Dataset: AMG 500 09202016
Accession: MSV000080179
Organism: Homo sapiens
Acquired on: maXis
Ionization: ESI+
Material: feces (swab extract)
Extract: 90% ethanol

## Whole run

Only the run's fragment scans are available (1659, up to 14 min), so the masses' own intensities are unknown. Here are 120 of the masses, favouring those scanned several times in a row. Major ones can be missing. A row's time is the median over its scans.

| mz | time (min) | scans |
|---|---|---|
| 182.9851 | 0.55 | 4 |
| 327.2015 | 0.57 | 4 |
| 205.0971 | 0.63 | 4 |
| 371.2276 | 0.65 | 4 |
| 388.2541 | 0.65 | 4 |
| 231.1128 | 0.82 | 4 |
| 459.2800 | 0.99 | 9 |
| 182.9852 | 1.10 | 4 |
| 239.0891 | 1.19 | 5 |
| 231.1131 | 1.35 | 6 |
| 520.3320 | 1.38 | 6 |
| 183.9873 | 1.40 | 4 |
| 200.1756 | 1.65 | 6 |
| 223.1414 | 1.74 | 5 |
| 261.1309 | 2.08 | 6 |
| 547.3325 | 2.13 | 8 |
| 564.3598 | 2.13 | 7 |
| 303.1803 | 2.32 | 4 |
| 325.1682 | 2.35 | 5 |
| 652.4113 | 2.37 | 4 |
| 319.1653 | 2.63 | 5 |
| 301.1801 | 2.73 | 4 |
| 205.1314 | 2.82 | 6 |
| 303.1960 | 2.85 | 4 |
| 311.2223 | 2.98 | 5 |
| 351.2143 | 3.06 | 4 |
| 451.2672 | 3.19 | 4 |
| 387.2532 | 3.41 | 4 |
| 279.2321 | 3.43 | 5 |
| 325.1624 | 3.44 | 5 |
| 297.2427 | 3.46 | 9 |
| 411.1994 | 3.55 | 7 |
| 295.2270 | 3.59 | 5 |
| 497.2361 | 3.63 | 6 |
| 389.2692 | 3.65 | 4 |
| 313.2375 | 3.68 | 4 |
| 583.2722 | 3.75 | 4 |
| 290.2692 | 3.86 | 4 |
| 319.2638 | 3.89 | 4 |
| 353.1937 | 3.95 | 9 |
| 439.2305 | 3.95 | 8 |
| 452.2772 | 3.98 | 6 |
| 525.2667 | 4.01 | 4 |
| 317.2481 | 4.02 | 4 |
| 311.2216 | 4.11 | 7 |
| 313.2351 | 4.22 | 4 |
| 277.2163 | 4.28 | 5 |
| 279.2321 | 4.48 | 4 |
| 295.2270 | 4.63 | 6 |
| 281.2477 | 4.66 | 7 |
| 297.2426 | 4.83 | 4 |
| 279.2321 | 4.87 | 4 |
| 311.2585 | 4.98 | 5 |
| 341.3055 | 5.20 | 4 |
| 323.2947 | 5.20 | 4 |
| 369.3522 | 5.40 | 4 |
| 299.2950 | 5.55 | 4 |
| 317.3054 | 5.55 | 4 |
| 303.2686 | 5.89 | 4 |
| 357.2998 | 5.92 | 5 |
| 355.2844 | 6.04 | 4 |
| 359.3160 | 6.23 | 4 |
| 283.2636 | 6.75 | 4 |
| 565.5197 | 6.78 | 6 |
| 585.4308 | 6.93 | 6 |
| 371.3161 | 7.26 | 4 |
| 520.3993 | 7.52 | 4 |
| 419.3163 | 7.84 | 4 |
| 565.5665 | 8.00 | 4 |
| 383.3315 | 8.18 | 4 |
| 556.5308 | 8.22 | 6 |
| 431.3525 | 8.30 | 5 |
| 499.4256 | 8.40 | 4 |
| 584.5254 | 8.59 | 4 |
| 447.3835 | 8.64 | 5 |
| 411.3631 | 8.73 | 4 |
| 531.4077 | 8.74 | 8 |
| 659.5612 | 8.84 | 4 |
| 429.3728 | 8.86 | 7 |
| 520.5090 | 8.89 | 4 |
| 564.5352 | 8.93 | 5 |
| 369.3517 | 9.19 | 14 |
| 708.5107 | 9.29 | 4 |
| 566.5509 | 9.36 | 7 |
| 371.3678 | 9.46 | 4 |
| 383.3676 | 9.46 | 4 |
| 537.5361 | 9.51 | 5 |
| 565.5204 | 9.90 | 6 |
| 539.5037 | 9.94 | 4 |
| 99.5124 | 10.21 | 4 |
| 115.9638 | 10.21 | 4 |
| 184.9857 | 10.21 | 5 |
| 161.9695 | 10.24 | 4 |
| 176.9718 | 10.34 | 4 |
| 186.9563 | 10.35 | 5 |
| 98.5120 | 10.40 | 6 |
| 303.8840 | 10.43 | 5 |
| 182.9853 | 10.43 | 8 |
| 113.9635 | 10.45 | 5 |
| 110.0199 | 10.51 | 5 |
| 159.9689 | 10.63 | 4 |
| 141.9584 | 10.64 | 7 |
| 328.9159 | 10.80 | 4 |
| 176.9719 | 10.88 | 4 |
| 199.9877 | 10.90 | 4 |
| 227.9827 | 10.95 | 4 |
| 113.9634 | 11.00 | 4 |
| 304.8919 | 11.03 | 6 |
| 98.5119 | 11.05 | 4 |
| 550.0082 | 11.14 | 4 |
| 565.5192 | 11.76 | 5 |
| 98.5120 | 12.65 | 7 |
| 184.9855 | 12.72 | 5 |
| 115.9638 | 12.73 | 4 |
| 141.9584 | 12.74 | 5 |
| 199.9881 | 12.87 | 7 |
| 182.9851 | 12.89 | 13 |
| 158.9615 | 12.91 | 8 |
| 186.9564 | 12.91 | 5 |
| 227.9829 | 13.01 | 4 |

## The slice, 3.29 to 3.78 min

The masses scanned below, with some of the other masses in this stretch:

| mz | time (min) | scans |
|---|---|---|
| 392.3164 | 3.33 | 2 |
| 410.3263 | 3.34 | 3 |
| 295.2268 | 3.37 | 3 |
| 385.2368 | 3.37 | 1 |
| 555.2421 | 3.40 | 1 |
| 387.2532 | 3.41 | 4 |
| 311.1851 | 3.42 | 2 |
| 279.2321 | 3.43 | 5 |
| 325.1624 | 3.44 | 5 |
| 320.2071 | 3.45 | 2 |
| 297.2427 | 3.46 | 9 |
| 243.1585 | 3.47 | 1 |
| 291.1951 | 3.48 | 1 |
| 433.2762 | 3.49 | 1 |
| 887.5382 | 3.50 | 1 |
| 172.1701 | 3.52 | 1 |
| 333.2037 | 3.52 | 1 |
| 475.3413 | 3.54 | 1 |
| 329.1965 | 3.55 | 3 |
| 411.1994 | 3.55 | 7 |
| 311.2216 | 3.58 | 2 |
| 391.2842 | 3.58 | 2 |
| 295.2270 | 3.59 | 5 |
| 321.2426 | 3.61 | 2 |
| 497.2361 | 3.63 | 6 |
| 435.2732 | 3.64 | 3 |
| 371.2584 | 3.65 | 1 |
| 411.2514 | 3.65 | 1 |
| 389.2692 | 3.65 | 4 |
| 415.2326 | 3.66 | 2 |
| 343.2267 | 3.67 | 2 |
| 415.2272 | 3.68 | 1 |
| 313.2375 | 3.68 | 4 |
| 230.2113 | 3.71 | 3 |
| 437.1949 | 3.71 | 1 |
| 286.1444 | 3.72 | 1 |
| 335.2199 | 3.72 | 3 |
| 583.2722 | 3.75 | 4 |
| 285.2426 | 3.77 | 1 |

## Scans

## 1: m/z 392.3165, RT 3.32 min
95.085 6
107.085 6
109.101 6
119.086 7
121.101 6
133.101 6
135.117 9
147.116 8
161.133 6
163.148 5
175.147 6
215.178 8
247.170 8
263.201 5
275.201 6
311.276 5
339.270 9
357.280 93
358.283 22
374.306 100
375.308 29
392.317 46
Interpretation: The ion is C24H42NO3+. Likely class: Steroids and steroid derivatives.

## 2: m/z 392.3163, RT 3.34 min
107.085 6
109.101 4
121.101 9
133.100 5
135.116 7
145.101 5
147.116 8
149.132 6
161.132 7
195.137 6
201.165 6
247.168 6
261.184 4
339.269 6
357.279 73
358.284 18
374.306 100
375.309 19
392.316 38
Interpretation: The ion is C24H42NO3+. Likely class: Steroids and steroid derivatives.

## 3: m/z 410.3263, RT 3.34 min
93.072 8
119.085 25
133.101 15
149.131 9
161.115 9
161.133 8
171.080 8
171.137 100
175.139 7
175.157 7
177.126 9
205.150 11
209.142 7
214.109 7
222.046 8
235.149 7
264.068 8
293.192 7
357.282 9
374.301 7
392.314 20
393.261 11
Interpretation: The ion is C24H44NO4+.
Possible structures for C24H40O4 [M+NH4]+ (probability): Deoxycholic acid, CC(CCC(=O)O)C1CCC2C3CCC4CC(O)CCC4(C)C3CC(O)C12C, p=0.10; Hyodeoxycholic acid, CC(CCC(=O)O)C1CCC2C3CC(O)C4CC(O)CCC4(C)C3CCC12C, p=0.08; none of these, p=0.82

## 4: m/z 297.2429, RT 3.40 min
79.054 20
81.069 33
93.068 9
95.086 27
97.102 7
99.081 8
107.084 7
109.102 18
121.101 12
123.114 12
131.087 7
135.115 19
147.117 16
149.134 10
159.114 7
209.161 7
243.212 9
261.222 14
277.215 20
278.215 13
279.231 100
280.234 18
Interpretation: The ion is C18H33O3+.

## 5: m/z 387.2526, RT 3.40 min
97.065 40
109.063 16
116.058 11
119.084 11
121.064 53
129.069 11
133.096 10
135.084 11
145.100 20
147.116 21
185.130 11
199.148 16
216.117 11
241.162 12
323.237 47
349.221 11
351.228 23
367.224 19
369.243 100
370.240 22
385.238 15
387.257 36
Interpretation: The ion is C24H35O4+.
Possible structures for C24H34O4 [M+H]+ (probability): 3,12-Dioxochol-4-en-24-oic Acid, CC(CCC(=O)O)C1CCC2C3CCC4=CC(=O)CCC4(C)C3CC(=O)C12C, p=0.21; 3,12-Dioxo-5beta-chol-7-en-24-oic Acid, CC(CCC(=O)O)C1CCC2C3=CCC4CC(=O)CCC4(C)C3CC(=O)C21C, p=0.07; 7,12-Dioxochol-5-en-24-oic Acid, CC(CCC(=O)O)C1CCC2C3C(=O)C=C4CCCCC4(C)C3CC(=O)C12C, p=0.06; none of these, p=0.66

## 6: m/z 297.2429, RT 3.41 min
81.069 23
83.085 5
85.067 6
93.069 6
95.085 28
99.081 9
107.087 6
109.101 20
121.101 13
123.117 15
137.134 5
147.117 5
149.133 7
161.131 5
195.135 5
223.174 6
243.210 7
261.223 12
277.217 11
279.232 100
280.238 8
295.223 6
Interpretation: The ion is C18H33O3+.

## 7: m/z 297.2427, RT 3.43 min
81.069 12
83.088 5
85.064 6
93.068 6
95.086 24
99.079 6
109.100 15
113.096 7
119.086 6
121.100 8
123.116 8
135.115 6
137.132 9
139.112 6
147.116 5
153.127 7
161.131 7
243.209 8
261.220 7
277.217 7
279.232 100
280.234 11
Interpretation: The ion is C18H33O3+.

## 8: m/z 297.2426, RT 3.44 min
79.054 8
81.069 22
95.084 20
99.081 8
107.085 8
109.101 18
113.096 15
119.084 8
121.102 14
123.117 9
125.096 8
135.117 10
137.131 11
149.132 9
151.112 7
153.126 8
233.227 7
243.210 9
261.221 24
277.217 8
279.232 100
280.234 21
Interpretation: C18H33O3+; most likely C18H32O3 as [M+H]+. No structure assigned.

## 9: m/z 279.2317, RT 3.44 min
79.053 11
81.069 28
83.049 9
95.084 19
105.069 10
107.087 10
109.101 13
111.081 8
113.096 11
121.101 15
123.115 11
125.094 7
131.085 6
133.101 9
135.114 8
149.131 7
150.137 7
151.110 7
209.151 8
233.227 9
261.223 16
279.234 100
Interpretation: Appears at about the same time as scan 8, and the two masses fit one molecule, C18H32O3, as [M+H]+ there and [M+H-H2O]+ here. Going by this scan only: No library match. No confident formula. By mass alone: 133.101 C10H13+, 121.101 C9H13+, 113.096 C7H13O+, 109.101 C8H13+, 81.069 C6H9+.

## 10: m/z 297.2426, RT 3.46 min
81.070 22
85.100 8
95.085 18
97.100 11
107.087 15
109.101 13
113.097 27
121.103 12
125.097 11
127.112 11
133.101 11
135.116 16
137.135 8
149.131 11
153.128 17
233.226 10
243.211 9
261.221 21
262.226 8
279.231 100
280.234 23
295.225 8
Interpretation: The ion is C18H33O3+.

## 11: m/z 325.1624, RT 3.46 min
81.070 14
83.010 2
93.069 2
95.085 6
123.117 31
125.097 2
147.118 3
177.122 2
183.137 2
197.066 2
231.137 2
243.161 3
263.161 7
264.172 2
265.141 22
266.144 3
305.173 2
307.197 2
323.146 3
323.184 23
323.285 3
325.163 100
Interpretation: C15H26NaO6+; most likely C15H26O6 as [M+Na]+. No structure assigned.
Possible structures for C15H26O6 [M+Na]+ (probability): 2,2-bis(acetyloxymethyl)heptyl acetate, CCCCCC(COC(C)=O)(COC(C)=O)COC(C)=O, p=0.08; (3,6-diacetyloxy-2,4-dimethylheptyl) acetate, CC(=O)OCC(C)C(OC(C)=O)C(C)CC(C)OC(C)=O, p=0.08; none of these, p=0.84

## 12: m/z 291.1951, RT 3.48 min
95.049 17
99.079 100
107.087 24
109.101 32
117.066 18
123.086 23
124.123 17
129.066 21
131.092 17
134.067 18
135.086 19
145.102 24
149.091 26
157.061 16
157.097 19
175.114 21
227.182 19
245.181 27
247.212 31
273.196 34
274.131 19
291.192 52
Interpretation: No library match. No confident formula. By mass alone: 109.101 C8H13+, 95.049 C6H7O+.

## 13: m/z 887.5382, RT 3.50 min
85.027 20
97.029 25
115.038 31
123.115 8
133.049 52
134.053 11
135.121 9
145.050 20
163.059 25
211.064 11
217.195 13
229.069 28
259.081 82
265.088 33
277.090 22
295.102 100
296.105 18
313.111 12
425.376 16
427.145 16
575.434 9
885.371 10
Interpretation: Best ion formula, uncertain: C46H79O16+.

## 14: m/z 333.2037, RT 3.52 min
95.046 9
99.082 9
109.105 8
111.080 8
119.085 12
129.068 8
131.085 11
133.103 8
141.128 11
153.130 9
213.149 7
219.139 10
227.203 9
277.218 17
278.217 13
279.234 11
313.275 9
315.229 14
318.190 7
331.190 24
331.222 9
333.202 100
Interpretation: Best ion formula, uncertain: C18H30NaO4+. This ion alone may not settle the call.

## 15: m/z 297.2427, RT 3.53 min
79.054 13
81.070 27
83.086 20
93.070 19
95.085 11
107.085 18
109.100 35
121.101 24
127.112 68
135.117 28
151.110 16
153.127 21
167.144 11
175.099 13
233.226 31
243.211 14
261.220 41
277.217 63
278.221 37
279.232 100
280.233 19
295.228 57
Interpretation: The ion is C18H33O3+.

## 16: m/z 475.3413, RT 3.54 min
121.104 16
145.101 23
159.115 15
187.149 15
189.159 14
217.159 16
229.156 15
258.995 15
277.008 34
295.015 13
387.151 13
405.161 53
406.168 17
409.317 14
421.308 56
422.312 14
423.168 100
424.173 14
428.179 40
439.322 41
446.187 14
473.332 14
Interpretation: Best ion formula, uncertain: C29H47O5+. Some main peaks are unassigned, so the spectrum may be mixed.

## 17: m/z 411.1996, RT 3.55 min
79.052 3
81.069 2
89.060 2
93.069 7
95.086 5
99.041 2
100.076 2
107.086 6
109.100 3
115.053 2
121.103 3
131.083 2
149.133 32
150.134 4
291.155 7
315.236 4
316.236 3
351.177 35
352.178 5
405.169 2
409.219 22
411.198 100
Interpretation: C19H32NaO8+; most likely C19H32O8 as [M+Na]+. No structure assigned. Likely class: Carboxylic acids and derivatives.

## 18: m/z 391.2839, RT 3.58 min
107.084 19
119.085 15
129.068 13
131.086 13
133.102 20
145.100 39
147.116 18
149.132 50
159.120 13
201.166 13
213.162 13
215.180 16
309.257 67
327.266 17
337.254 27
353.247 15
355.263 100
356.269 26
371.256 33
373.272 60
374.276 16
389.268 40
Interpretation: C24H39O4+; most likely C24H38O4 as [M+H]+. No structure assigned. Likely class: Steroids and steroid derivatives.
Possible structures for C24H38O4 [M+H]+ (probability): 12-Ketolithocholic acid, CC(CCC(=O)O)C1CCC2C3CCC4CC(O)CCC4(C)C3CC(=O)C12C, p=0.20; 3beta-Hydroxy-11-oxo-5beta-cholan-24-oic Acid, CC(CCC(=O)O)C1CCC2C3CCC4CC(O)CCC4(C)C3C(=O)CC12C, p=0.06; 3a,7k-chenodeoxy-cholic-acid, CC(CCC(=O)O)C1CCC2C3C(=O)CC4CC(O)CCC4(C)C3CCC12C, p=0.06; 7beta-Hydroxy-12-oxo-5beta-cholan-24-oic Acid, CC(CCC(=O)O)C1CCC2C3C(O)CC4CCCCC4(C)C3CC(=O)C12C, p=0.03; none of these, p=0.65

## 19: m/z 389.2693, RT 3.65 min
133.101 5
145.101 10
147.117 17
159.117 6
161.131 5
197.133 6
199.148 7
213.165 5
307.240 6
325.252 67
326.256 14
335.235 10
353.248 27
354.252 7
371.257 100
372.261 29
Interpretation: The ion is C24H37O4+. Likely class: Steroids and steroid derivatives.

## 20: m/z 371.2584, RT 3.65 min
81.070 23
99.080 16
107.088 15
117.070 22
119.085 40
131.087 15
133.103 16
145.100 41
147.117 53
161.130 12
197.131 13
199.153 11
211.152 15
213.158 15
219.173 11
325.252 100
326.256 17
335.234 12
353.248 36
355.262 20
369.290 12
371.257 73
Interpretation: The ion is C24H35O3+. Likely class: Steroids and steroid derivatives.
Possible structures (probability): 3,12-Diketocholanic acid, CC(CCC(=O)O)C1CCC2C3CCC4CC(=O)CCC4(C)C3CC(=O)C12C as [M+H-H2O]+, p=0.38; 3-alpha-7-beta-12-keto, CC(CCC(=O)O)C1CCC2C3C(O)CC4CC(O)CCC4(C)C3CC(=O)C12C as [M+H-2H2O]+, p=0.03; none of these, p=0.59

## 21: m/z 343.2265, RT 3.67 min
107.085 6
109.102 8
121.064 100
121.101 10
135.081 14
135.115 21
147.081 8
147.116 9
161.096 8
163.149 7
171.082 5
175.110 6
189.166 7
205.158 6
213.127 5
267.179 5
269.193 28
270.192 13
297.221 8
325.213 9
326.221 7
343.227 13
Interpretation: The ion is C22H31O3+. This scan alone may not settle the call.

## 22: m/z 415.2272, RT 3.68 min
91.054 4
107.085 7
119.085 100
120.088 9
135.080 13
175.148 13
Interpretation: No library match. No confident formula. By mass alone: 135.080 C9H11O+, 119.085 C9H11+.

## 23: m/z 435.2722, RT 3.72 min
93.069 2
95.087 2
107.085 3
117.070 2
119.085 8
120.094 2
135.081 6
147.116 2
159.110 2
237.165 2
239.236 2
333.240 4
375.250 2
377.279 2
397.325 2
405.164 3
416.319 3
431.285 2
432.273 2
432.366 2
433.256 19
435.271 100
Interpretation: Best ion formula, uncertain: C23H40NaO6+.

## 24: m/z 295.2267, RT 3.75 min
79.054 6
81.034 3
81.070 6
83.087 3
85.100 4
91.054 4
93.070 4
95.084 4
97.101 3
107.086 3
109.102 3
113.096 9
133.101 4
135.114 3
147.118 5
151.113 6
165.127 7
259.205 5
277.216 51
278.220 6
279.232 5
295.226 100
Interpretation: The ion is C18H31O3+.

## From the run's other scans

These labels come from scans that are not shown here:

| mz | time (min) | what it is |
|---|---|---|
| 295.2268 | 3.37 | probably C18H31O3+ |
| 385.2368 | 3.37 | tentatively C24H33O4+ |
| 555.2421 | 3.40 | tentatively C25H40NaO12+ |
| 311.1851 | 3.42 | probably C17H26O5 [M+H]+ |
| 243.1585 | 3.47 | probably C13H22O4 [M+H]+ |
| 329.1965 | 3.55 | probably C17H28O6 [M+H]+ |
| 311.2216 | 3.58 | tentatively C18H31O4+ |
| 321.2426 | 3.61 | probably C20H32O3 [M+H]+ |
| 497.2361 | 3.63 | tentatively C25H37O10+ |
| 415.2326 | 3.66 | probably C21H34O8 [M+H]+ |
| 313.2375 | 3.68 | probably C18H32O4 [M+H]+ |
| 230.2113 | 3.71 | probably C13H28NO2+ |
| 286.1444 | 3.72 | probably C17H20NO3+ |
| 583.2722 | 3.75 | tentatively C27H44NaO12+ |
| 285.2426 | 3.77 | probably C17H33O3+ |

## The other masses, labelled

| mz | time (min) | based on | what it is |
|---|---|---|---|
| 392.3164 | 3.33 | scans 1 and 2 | C24H42NO3+ |
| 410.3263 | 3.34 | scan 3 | C24H44NO4+ |
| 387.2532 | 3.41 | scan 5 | C24H35O4+ |
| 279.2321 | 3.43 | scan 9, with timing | probably [M+H-H2O]+ of the molecule that gives 297.2427 (C18H32O3) |
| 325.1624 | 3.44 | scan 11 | probably C15H26O6 [M+Na]+ |
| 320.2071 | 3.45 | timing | probably [M+NH4]+ of the molecule that gives 325.1624 (C15H26O6) |
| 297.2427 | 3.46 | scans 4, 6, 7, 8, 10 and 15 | probably C18H32O3 [M+H]+ |
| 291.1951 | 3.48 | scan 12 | unassigned |
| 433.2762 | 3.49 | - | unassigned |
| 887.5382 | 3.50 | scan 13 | tentatively C46H79O16+ |
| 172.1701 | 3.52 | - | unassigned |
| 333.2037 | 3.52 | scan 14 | tentatively C18H30NaO4+ |
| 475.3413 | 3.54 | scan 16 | tentatively C29H47O5+ (the spectrum may be mixed) |
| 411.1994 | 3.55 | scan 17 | probably C19H32O8 [M+Na]+ |
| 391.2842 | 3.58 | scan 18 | probably C24H38O4 [M+H]+ |
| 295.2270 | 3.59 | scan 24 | C18H31O3+ |
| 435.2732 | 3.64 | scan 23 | tentatively C23H40NaO6+ |
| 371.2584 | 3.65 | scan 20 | C24H35O3+ |
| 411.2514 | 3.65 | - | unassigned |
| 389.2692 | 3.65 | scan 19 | C24H37O4+ |
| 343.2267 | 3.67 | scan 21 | probably C22H31O3+ |
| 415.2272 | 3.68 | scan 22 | unassigned |
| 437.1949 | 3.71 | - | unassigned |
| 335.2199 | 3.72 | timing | probably [M+Na]+ of the molecule that gives 313.2375 (C18H32O4) |

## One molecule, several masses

- At 3.44 min, 2 masses probably come from one molecule, C15H26O6: 325.1624 [M+Na]+ and 320.2071 [M+NH4]+.
- At 3.46 min, 2 masses probably come from one molecule, C18H32O3: 297.2427 [M+H]+ and 279.2321 [M+H-H2O]+.
- At 3.68 min, 2 masses probably come from one molecule, C18H32O4: 313.2375 [M+H]+ and 335.2199 [M+Na]+.